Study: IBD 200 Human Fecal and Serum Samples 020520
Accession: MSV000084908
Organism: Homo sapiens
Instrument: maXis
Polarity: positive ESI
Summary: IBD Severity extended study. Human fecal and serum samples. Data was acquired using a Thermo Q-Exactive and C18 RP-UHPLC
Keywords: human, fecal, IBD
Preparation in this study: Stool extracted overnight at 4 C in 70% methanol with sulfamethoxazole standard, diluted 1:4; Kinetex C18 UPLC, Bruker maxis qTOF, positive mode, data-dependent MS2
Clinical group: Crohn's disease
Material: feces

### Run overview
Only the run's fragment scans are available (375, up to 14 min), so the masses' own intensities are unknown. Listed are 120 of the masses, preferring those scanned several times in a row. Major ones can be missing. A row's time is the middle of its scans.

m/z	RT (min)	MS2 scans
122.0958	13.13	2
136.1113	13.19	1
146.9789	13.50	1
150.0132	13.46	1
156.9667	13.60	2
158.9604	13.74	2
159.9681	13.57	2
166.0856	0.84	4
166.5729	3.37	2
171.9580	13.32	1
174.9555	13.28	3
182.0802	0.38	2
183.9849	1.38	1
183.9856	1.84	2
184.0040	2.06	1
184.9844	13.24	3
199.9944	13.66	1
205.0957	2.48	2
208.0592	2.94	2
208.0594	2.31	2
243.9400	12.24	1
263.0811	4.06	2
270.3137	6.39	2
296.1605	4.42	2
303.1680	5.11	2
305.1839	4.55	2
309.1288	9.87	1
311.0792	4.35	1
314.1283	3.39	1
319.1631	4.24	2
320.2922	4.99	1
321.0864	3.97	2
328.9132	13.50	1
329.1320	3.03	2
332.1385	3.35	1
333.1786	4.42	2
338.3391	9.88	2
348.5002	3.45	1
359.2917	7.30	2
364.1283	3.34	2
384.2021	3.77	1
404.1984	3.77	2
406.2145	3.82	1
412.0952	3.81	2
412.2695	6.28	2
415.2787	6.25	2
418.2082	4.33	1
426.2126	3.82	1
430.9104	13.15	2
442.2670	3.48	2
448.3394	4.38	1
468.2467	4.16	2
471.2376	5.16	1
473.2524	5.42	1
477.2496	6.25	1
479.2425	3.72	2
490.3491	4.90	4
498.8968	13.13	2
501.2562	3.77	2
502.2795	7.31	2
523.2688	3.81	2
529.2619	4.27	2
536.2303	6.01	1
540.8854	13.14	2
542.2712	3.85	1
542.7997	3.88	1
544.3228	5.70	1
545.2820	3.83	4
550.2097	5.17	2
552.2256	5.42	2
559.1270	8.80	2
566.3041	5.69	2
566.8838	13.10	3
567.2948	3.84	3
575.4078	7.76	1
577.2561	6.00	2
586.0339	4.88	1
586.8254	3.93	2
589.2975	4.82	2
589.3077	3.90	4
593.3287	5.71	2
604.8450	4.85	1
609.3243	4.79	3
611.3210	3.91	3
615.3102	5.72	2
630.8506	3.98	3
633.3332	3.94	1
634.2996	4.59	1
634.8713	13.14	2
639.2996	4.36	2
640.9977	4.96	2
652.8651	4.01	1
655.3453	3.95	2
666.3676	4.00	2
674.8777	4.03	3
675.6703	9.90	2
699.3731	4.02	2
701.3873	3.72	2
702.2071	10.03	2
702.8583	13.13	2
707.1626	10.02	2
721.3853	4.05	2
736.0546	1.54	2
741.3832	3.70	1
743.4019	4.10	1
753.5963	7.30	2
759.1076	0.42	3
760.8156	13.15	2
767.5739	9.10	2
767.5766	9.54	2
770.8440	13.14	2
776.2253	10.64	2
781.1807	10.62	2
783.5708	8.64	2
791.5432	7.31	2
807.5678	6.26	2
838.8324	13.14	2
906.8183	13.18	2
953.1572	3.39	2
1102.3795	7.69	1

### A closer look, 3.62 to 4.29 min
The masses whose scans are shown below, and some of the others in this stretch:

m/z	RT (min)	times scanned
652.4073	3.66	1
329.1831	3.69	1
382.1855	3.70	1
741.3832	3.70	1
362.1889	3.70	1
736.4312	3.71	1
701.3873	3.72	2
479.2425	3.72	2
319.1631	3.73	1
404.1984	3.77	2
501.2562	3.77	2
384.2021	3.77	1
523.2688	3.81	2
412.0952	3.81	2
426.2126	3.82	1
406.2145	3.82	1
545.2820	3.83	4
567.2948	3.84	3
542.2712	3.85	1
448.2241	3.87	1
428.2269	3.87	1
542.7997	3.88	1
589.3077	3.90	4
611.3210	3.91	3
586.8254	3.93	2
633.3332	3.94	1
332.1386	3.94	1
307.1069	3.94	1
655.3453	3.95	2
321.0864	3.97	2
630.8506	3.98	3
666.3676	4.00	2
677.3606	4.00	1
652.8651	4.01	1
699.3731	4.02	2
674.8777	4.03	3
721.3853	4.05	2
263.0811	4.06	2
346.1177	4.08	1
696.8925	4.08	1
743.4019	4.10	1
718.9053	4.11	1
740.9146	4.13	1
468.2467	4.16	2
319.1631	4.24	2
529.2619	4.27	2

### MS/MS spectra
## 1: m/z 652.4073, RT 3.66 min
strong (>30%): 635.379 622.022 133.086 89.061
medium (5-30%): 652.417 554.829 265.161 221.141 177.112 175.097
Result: [M+NH4]+ of C28H58O15, probably HO-PEG14-OH, OCCOCCOCCOCCOCCOCCOCCOCCOCCOCCOCCOCCOCCOCCO.
Chance of each structure for C28H58O15 [M+NH4]+: HO-PEG14-OH, OCCOCCOCCOCCOCCOCCOCCOCCOCCOCCOCCOCCOCCOCCO (82%); something else (18%)
Annotated peaks: 89.061 C4H9O2+ (*CCOCCO); 133.086 C6H13O3+ (*CCOCCOCCO); 175.097 C8H15O4+; 177.112 C8H17O4+ (*CCOCCOCCOCCO); 221.141 C13H19NO2+•; 652.417 precursor

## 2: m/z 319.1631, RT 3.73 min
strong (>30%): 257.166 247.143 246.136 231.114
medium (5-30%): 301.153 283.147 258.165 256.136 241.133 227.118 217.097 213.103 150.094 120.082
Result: Tentative composition C17H23N2O4+.
Annotated peaks: 120.082 C8H10N+; 213.103 C13H13N2O+; 217.097 C12H13N2O2+; 227.118 C14H15N2O+; 231.114 C13H15N2O2+; 241.133 C15H17N2O+; 246.136 C14H18N2O2+•; 247.143 C14H19N2O2+; 257.166 C16H21N2O+

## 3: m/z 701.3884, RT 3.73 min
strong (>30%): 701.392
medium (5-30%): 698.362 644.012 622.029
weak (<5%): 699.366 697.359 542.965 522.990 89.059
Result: The ion is C30H62NaO16+. Another ion of the same compound would help confirm this.

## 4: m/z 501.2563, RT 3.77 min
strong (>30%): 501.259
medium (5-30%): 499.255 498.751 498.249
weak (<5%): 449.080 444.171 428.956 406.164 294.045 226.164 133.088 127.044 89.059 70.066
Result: Low-mass fragments fit 89.059 C4H9O2+, 70.066 C4H8N+. Commonly read as 89.059 (polyethylene glycol unit), 70.066 (proline immonium), though other structures fit.

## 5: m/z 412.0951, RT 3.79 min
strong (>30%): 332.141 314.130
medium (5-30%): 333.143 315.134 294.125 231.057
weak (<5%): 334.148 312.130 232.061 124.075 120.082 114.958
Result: [M+H]+ of C17H18FN3O6S, probably sulfociprofloxacin, O=C(O)c1cn(C2CC2)c2cc(N3CCN(S(=O)(=O)O)CC3)c(F)cc2c1=O. Class: Quinolines and derivatives.
Chance of each structure for C17H18FN3O6S [M+H]+: sulfociprofloxacin, O=C(O)c1cn(C2CC2)c2cc(N3CCN(S(=O)(=O)O)CC3)c(F)cc2c1=O (76%); something else (24%)
Annotated peaks: 294.125 C14H17FN3O3+; 314.130 C17H17FN3O2+; 332.141 C17H19FN3O3+ (*N1CCN(c2cc3c(cc2F)c(=O)c(C(=O)O)cn3C2CC2)CC1)

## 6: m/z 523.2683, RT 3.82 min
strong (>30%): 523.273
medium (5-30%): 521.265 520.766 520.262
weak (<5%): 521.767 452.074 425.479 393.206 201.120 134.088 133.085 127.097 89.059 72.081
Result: Low-mass fragments fit 127.097 C5H11N4+, 89.059 C4H9O2+, 72.081 C4H10N+.

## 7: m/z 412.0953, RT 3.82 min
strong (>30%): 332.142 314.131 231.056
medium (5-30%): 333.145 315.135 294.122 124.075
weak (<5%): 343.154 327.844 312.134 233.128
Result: [M+H]+ of C17H18FN3O6S, probably sulfociprofloxacin, O=C(O)c1cn(C2CC2)c2cc(N3CCN(S(=O)(=O)O)CC3)c(F)cc2c1=O. Class: Quinolines and derivatives.
Chance of each structure for C17H18FN3O6S [M+H]+: sulfociprofloxacin, O=C(O)c1cn(C2CC2)c2cc(N3CCN(S(=O)(=O)O)CC3)c(F)cc2c1=O (76%); something else (24%)
Annotated peaks: 314.131 C17H17FN3O2+; 332.142 C17H19FN3O3+ (*N1CCN(c2cc3c(cc2F)c(=O)c(C(=O)O)cn3C2CC2)CC1)

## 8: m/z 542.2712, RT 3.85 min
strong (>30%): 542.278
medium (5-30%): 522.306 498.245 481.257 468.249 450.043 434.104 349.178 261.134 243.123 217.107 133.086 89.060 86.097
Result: Low-mass fragments fit 89.060 C4H9O2+, 86.097 C5H12N+. Commonly read as 89.060 (polyethylene glycol unit), 86.097 (leucine or isoleucine immonium), though other structures fit. Candidate ion formulas, none certain: C30H40NO8+, score 0.29.

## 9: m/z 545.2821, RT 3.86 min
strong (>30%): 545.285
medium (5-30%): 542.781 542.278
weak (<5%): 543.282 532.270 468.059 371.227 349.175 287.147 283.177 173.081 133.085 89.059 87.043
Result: Low-mass fragments fit 89.059 C4H9O2+.

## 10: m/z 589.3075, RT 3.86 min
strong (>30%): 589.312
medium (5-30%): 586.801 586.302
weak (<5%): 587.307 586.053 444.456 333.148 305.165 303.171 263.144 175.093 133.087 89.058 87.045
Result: Low-mass fragments fit 133.087 C6H13O3+, 87.045 C4H7O2+. Commonly read as 133.087 (polyethylene glycol unit), though other structures fit.

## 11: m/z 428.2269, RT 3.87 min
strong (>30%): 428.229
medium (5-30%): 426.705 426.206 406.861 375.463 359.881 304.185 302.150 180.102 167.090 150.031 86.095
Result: [M+H]+ of C22H29N5O4; best candidate, uncertain: CCN(CCCN(CC)c1nc(N)c2cc(OC)c(OC)cc2n1)C(=O)c1ccco1.

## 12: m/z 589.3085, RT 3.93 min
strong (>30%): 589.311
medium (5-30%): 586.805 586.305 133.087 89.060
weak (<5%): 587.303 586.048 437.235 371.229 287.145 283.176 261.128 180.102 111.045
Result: Low-mass fragments fit 133.087 C6H13O3+, 111.045 C6H7O2+, 89.060 C4H9O2+. Commonly read as 133.087 (polyethylene glycol unit), 89.060 (polyethylene glycol unit), though other structures fit.

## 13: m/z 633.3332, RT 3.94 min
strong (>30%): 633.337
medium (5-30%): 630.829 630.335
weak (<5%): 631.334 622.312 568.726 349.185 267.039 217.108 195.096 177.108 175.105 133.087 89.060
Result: Low-mass fragments fit 133.087 C6H13O3+, 89.060 C4H9O2+. Commonly read as 133.087 (polyethylene glycol unit), 89.060 (polyethylene glycol unit), though other structures fit.

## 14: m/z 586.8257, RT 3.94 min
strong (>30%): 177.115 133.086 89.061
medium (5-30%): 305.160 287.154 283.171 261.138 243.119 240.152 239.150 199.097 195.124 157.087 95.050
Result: Low-mass fragments fit 157.087 C8H13O3+, 95.050 C6H7O+.

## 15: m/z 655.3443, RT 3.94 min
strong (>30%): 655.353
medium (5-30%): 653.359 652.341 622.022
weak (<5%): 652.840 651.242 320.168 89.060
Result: Tentative composition C28H56NaO15+. A better scan would help confirm this.

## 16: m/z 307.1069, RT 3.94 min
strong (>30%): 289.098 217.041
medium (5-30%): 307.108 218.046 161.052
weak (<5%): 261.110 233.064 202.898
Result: Likely formula C15H15FN2O4 ([M+H]+, ion C15H16FN2O4+).
Annotated peaks: 217.041 C11H6FN2O2+; 289.098 C15H14FN2O3+; 307.108 precursor

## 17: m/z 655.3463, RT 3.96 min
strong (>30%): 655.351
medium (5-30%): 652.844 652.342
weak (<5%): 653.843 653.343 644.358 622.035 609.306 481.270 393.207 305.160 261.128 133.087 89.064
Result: Tentative composition C28H56NaO15+. A better scan would help confirm this.

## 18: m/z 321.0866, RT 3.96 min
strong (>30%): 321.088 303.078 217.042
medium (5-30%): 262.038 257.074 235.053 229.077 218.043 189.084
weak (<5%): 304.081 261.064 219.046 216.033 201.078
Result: Reads as metal adduct ion.

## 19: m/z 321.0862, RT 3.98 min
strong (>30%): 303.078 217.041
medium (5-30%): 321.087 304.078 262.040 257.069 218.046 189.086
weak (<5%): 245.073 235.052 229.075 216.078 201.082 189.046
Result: Reads as metal adduct ion.

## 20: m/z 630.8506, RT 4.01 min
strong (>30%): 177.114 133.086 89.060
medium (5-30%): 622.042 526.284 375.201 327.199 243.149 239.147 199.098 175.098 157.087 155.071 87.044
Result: Low-mass fragments fit 89.060 C4H9O2+, 87.044 C4H7O2+. Commonly read as 89.060 (polyethylene glycol unit), though other structures fit.

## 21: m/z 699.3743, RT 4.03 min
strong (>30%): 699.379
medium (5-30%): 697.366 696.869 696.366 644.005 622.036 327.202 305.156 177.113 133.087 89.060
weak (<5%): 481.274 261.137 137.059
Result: Low-mass fragments fit 133.087 C6H13O3+, 89.060 C4H9O2+. Commonly read as 133.087 (polyethylene glycol unit), 89.060 (polyethylene glycol unit), though other structures fit.

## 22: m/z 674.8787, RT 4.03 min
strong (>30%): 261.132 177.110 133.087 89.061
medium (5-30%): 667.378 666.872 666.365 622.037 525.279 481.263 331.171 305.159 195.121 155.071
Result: Low-mass fragments fit 133.087 C6H13O3+, 89.061 C4H9O2+. Commonly read as 133.087 (polyethylene glycol unit), 89.061 (polyethylene glycol unit), though other structures fit.

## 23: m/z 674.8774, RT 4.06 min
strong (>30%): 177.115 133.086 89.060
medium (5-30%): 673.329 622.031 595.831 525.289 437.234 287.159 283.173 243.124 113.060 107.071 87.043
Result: Low-mass fragments fit 107.071 C4H11O3+, 89.060 C4H9O2+, 87.043 C4H7O2+. Commonly read as 89.060 (polyethylene glycol unit), though other structures fit.

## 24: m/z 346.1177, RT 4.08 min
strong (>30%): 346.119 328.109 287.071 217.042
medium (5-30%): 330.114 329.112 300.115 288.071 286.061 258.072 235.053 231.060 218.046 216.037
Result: [M+H]+ of C17H16FN3O4, probably 3-oxociprofloxacin, O=C1CN(c2cc3c(cc2F)c(=O)c(C(=O)O)cn3C2CC2)CCN1.
Chance of each structure for C17H16FN3O4 [M+H]+: 3-oxociprofloxacin, O=C1CN(c2cc3c(cc2F)c(=O)c(C(=O)O)cn3C2CC2)CCN1 (71%); something else (29%)
Annotated peaks: 235.053 C11H8FN2O3+; 300.115 C16H15FN3O2+; 328.109 C17H15FN3O3+; 346.119 precursor

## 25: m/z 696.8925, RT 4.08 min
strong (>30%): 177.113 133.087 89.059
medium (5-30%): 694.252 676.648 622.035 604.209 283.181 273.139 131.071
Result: Low-mass fragments fit 133.087 C6H13O3+, 89.059 C4H9O2+. Commonly read as 133.087 (polyethylene glycol unit), 89.059 (polyethylene glycol unit), though other structures fit.

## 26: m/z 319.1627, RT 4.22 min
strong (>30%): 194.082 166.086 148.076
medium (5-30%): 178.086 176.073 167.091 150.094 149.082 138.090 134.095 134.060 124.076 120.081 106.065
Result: Likely formula C17H22N2O4 ([M+H]+, ion C17H23N2O4+).
Annotated peaks: 106.065 C7H8N+; 120.081 C8H10N+; 124.076 C7H10NO+; 134.060 C8H8NO+; 148.076 C9H10NO+; 166.086 C9H12NO2+; 178.086 C10H12NO2+; 194.082 C10H12NO3+

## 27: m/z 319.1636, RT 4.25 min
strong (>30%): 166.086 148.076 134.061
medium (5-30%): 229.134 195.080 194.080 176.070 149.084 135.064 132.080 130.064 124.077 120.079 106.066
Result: Likely formula C17H22N2O4 ([M+H]+, ion C17H23N2O4+).
Annotated peaks: 106.066 C7H8N+; 132.080 C9H10N+; 134.061 C8H8NO+; 148.076 C9H10NO+; 166.086 C9H12NO2+; 176.070 C10H10NO2+; 194.080 C10H12NO3+; 195.080 C14H11O+; 229.134 C14H17N2O+

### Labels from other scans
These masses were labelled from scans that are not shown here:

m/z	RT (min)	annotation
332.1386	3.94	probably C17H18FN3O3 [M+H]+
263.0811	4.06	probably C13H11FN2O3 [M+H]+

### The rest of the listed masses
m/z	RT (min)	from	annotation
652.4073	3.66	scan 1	likely HO-PEG14-OH, C28H58O15 [M+NH4]+, usually a lab contaminant
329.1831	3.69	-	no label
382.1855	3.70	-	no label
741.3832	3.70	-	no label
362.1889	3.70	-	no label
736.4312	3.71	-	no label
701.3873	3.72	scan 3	probably C30H62NaO16+
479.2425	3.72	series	likely an ethoxylated polymer, one of a series 44.026 Da apart in neutral mass
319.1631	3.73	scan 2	tentatively C17H23N2O4+
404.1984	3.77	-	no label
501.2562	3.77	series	likely an ethoxylated polymer, one of a series 44.026 Da apart in neutral mass
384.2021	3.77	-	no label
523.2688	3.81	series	likely an ethoxylated polymer, one of a series 44.026 Da apart in neutral mass
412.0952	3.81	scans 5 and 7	likely sulfociprofloxacin, C17H18FN3O6S [M+H]+
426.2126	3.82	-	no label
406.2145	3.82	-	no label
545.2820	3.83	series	likely an ethoxylated polymer, one of a series 44.026 Da apart in neutral mass
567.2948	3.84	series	likely an ethoxylated polymer, one of a series 44.026 Da apart in neutral mass
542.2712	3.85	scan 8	no label
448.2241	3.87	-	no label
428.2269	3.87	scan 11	tentatively CCN(CCCN(CC)c1nc(N)c2cc(OC)c(OC)cc2n1)C(=O)c1ccco1, C22H29N5O4 [M+H]+
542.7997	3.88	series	likely an ethoxylated polymer, one of a series 44.026 Da apart in neutral mass
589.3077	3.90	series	likely an ethoxylated polymer, one of a series 44.026 Da apart in neutral mass
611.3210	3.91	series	likely an ethoxylated polymer, one of a series 44.026 Da apart in neutral mass
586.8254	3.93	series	likely an ethoxylated polymer, one of a series 44.026 Da apart in neutral mass
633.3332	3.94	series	likely an ethoxylated polymer, one of a series 44.026 Da apart in neutral mass
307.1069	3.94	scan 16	probably C15H15FN2O4 [M+H]+
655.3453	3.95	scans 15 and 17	tentatively C28H56NaO15+, in a PEG-type series, so probably a contaminant
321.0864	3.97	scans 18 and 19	probably a metal adduct ion
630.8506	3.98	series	likely an ethoxylated polymer, one of a series 44.026 Da apart in neutral mass
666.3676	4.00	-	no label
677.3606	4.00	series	likely an ethoxylated polymer, one of a series 44.026 Da apart in neutral mass
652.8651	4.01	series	likely an ethoxylated polymer, one of a series 44.026 Da apart in neutral mass
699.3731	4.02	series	likely an ethoxylated polymer, one of a series 44.026 Da apart in neutral mass
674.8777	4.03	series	likely an ethoxylated polymer, one of a series 44.026 Da apart in neutral mass
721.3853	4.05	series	likely an ethoxylated polymer, one of a series 44.026 Da apart in neutral mass
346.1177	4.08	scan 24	likely 3-oxociprofloxacin, C17H16FN3O4 [M+H]+
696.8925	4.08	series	likely an ethoxylated polymer, one of a series 44.026 Da apart in neutral mass
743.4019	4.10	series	likely an ethoxylated polymer, one of a series 44.026 Da apart in neutral mass
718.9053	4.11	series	likely an ethoxylated polymer, one of a series 44.026 Da apart in neutral mass
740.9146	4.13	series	likely an ethoxylated polymer, one of a series 44.026 Da apart in neutral mass
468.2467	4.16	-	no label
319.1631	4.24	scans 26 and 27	probably C17H22N2O4 [M+H]+
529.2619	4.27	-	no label